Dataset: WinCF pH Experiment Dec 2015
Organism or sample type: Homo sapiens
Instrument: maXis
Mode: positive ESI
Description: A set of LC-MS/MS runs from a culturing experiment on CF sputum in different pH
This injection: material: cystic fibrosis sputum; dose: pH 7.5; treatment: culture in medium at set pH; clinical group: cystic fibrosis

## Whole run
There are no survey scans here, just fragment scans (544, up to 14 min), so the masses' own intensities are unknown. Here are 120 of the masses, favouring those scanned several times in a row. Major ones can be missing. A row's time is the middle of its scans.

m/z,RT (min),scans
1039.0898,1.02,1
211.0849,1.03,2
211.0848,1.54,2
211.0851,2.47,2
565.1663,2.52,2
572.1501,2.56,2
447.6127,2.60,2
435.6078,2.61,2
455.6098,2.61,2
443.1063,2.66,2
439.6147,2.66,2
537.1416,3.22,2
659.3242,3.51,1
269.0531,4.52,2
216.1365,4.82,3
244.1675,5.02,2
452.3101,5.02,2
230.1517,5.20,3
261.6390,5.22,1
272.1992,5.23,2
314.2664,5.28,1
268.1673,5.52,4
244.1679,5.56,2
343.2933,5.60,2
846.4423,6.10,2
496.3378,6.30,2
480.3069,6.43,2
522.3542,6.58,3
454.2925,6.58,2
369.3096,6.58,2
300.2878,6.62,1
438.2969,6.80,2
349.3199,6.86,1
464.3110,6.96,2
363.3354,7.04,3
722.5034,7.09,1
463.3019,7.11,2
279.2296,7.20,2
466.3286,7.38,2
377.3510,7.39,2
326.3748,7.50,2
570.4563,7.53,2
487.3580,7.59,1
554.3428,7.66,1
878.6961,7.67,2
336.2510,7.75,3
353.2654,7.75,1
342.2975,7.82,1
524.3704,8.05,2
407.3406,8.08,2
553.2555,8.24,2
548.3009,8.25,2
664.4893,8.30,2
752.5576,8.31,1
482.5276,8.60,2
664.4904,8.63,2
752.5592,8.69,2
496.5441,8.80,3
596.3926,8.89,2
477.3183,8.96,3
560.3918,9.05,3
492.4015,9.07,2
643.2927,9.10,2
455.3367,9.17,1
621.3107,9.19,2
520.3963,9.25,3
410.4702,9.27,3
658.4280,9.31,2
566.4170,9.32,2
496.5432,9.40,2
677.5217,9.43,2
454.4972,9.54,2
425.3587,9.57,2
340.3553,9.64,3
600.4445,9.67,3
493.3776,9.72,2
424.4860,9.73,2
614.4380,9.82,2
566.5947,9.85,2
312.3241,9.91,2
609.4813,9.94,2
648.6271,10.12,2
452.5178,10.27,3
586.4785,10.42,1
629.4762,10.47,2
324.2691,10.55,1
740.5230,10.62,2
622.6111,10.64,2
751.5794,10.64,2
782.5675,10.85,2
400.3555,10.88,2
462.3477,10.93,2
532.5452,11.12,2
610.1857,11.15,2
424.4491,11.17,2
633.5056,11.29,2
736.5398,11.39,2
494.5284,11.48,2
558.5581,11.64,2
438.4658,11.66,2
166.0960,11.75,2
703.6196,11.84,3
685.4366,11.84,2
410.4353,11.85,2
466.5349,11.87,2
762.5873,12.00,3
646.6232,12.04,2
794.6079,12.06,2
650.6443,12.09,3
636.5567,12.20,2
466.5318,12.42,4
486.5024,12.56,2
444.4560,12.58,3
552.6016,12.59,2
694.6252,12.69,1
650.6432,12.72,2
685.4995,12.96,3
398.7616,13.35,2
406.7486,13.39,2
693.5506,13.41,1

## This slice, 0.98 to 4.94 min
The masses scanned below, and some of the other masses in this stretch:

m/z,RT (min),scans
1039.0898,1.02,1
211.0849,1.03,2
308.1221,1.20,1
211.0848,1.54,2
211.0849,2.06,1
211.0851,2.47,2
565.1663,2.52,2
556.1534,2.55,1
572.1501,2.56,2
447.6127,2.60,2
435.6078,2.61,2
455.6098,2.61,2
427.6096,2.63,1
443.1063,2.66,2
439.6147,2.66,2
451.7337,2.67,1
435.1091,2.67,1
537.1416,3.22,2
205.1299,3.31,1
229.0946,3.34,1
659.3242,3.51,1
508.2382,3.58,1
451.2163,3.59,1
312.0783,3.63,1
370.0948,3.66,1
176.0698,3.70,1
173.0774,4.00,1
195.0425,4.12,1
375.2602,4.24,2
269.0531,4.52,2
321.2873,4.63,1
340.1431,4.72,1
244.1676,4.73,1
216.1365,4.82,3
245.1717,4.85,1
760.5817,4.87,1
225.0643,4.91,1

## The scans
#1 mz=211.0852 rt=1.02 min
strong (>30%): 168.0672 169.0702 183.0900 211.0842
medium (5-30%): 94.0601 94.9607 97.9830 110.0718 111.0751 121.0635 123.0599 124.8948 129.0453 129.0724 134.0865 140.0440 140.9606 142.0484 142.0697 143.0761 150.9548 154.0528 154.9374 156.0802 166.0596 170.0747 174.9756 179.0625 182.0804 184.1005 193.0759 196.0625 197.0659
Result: C13H11N2O+; most likely C13H10N2O as [M+H]+. No structure assigned. Estimated probability 0.93.
Structure candidates, most likely first: Pyocyanin, C[n+]1c2ccccc2nc2c([O-])cccc21 as [M+H]+, p=25% | C[n+]1c2ccccc2nc2cc(O)ccc21 as [M]+, p=10% | something else, p=65%
Peak formulas, by exact mass: 129.0453 C8H5N2+ loss of C5H6O | 154.0528 C10H6N2+• | 156.0802 C11H10N+ loss of C2HNO | 168.0672 C11H8N2+• | 183.0900 C12H11N2+ loss of CO | 193.0759 C13H9N2+ loss of H2O | 196.0625 C12H8N2O+• | 211.0842 precursor

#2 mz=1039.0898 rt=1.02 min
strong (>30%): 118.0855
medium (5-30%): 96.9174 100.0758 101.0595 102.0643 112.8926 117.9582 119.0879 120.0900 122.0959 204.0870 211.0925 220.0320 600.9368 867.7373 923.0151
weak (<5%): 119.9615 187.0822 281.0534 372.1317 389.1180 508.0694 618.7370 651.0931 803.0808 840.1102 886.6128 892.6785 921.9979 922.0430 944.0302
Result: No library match. Formula: undetermined. Fragments with one fitting formula: 122.0959 C8H12N+, 118.0855 C5H12NO2+, 100.0758 C5H10NO+.

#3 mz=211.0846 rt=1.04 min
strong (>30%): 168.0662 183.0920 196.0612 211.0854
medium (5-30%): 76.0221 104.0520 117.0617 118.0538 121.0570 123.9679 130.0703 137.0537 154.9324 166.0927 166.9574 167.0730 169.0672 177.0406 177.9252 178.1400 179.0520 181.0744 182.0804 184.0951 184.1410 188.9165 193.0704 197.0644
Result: C13H11N2O+; most likely C13H10N2O as [M+H]+. No structure assigned. Some main peaks are unassigned, so the spectrum may be mixed.

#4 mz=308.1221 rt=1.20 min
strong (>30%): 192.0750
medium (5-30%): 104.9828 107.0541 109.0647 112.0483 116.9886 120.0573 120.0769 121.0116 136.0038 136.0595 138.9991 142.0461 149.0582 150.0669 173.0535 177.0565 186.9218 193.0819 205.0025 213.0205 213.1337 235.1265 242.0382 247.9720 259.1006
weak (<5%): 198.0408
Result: Ion formula probably C14H18N3O5+. Estimated probability 0.58.
Peak formulas, by exact mass: 109.0647 C7H9O+ | 120.0769 C3H10N3O2+ | 136.0595 C4H10NO4+ | 150.0669 C9H10O2+• | 192.0750 C9H10N3O2+ | 193.0819 C6H13N2O5+

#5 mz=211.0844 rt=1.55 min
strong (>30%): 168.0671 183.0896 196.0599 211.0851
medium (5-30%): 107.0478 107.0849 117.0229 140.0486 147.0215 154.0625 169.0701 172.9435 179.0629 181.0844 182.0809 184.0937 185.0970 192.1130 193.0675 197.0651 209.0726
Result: Composition C13H11N2O+; not identified further. This scan alone may not settle the call.

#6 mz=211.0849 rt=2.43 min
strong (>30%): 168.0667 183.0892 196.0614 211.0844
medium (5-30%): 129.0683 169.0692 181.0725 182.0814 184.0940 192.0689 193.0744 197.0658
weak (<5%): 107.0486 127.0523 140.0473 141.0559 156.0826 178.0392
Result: Pyocyanin, C13H10N2O, [M+H]+, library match (level 2). SMILES c1ccc(=O)c2nc3ccccc3n(C)c1-2. Compound class: Diazanaphthalenes.
Peak formulas, by exact mass: 168.0667 C11H8N2+• | 193.0744 C13H9N2+ loss of H2O | 196.0614 C12H8N2O+• | 211.0844 precursor

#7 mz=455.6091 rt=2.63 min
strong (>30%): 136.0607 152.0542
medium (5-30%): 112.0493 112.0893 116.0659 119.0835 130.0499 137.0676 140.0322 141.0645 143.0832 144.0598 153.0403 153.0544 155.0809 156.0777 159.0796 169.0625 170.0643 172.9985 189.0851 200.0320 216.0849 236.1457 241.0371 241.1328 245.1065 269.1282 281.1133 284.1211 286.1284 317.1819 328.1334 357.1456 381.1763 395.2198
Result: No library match. Formula: undetermined. Fragments with one fitting formula: 130.0499 C5H8NO3+, 112.0493 C4H6N3O+.

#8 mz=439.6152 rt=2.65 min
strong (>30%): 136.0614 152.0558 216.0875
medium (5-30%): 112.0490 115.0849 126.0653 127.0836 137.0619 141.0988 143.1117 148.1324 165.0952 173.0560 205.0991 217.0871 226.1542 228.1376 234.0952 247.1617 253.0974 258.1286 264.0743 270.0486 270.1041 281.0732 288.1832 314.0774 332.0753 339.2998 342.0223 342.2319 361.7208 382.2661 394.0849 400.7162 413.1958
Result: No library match. Formula: undetermined. Fragments with one fitting formula: 148.1324 C7H18NO2+, 112.0490 C4H6N3O+.

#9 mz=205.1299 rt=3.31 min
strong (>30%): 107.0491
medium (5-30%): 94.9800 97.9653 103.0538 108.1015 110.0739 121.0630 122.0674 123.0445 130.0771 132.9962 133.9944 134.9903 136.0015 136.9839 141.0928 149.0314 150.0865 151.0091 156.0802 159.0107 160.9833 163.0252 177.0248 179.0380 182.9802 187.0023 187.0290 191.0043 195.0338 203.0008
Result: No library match. Formula: undetermined.

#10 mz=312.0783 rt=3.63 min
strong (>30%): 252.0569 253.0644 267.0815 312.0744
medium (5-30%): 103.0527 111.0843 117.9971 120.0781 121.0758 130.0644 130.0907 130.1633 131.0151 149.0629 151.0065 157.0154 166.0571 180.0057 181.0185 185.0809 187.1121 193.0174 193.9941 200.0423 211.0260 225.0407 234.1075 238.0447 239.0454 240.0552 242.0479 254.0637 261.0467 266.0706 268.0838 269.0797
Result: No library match. Formula: undetermined. Precursor loses C2H4O2 to 252.0569. Fragments with one fitting formula: 130.0644 C9H8N+.

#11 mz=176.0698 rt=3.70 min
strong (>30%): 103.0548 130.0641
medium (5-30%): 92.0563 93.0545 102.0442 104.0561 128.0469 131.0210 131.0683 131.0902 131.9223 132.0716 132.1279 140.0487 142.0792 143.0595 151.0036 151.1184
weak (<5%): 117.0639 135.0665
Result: C10H10NO2+; most likely C10H9NO2 as [M+H]+. No structure assigned. Estimated probability 0.96.
Peak formulas, by exact mass: 103.0548 C8H7+ loss of C2H3NO2 | 130.0641 C9H8N+ loss of CH2O2 | 140.0487 C10H6N+ loss of 2 H2O

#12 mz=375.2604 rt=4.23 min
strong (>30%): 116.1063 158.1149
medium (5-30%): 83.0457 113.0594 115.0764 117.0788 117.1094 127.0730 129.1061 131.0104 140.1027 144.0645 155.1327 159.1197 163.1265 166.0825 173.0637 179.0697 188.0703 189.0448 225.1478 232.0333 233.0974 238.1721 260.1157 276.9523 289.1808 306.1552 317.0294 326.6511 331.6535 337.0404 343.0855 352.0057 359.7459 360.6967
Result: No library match. Formula: undetermined. Fragments with one fitting formula: 144.0645 C6H10NO3+.

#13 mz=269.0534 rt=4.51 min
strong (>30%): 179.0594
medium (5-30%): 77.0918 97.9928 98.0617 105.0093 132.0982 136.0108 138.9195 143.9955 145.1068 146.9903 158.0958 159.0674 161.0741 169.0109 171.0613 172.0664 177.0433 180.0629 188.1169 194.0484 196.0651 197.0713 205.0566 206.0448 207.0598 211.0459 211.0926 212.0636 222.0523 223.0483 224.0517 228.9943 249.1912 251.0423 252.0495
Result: C14H9N2O4+; most likely C14H8N2O4 as [M+H]+. No structure assigned.

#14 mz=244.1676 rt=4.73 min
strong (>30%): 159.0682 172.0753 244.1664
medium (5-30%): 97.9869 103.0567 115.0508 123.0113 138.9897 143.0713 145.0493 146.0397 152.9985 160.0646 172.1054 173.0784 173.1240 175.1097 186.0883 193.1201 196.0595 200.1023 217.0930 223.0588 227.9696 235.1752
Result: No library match. Candidate ion formulas, none certain: C16H22NO+, score 0.12.

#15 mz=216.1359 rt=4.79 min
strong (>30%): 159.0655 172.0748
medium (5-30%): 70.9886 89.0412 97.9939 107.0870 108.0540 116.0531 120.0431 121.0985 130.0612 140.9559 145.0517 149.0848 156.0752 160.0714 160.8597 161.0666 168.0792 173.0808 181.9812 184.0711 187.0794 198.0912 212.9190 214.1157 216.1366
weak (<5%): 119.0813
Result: Ion formula probably C14H18NO+. Some main peaks are unassigned, so the spectrum may be mixed.

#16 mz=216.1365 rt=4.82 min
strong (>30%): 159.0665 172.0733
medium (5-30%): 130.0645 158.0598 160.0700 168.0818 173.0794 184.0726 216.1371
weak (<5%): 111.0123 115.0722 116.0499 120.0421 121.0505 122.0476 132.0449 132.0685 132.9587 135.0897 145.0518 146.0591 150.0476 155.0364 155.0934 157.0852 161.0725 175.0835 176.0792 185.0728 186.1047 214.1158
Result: C14H18NO+; most likely C14H17NO as [M+H]+. No structure assigned. This scan alone may not settle the call. Estimated probability 0.89.
Structure candidates for C14H17NO [M+H]+, most likely first: Pseudane V, CCCCCc1cc(=O)c2ccccc2[nH]1, p=28% | 2-isopentylquinoline-4-one, CC(C)CCc1cc(=O)c2ccccc2[nH]1, p=4% | something else, p=68%
Peak formulas, by exact mass: 130.0645 C9H8N+ loss of C5H10O | 158.0598 C10H8NO+ loss of C4H10 | 159.0665 C10H9NO+• | 216.1371 precursor

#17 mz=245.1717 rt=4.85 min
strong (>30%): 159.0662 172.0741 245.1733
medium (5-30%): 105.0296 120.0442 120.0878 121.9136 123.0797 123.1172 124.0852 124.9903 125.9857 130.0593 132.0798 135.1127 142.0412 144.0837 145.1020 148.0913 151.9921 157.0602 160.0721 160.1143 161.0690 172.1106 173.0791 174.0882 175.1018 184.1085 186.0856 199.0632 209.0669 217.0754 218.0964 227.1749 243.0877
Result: Ion formula probably C16H22NO+. What was isolated is the M+1 isotope of that ion. Estimated probability 0.78.

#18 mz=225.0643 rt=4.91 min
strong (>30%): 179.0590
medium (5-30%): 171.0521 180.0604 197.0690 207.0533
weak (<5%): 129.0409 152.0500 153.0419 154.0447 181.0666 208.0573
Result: C13H8N2O2, seen as [M+H]+. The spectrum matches phenazine-1-carboxylic acid, O=C(O)c1cccc2nc3ccccc3nc12 (MSI level 2). No standard was run, so an isomer is possible. Belongs to Organoheterocyclic compounds / Diazanaphthalenes.
Peak formulas, by exact mass: 152.0500 C11H6N+ loss of C2H3NO2 | 179.0590 C12H7N2+ loss of CH2O2 | 197.0690 C12H9N2O+ loss of CO | 207.0533 C13H7N2O+ loss of H2O

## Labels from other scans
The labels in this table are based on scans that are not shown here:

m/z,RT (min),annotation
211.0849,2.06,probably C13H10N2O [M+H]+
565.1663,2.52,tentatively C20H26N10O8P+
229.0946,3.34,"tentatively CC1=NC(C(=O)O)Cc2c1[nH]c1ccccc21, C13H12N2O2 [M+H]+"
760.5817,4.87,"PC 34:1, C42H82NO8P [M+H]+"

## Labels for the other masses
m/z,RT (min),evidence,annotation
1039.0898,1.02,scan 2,no label
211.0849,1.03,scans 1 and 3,probably C13H10N2O [M+H]+
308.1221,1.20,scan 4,tentatively C14H18N3O5+
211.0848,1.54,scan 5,probably C13H11N2O+
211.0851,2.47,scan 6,"putatively Pyocyanin, C13H10N2O [M+H]+"
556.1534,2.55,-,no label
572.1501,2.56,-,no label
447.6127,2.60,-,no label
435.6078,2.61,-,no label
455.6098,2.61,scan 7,no label
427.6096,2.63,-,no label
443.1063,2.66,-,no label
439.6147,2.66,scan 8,no label
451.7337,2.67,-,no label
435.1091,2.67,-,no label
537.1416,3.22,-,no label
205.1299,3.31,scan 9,no label
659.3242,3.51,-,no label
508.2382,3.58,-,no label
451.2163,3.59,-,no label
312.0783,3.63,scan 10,no label
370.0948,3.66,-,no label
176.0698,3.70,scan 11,probably C10H9NO2 [M+H]+
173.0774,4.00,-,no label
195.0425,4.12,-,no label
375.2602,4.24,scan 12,no label
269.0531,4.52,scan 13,probably C14H8N2O4 [M+H]+
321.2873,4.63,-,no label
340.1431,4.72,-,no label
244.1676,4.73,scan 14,no label
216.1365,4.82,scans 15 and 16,probably C14H17NO [M+H]+
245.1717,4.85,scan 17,perhaps an isotope peak of C16H22NO+
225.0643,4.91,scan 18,"putatively phenazine-1-carboxylic acid, C13H8N2O2 [M+H]+"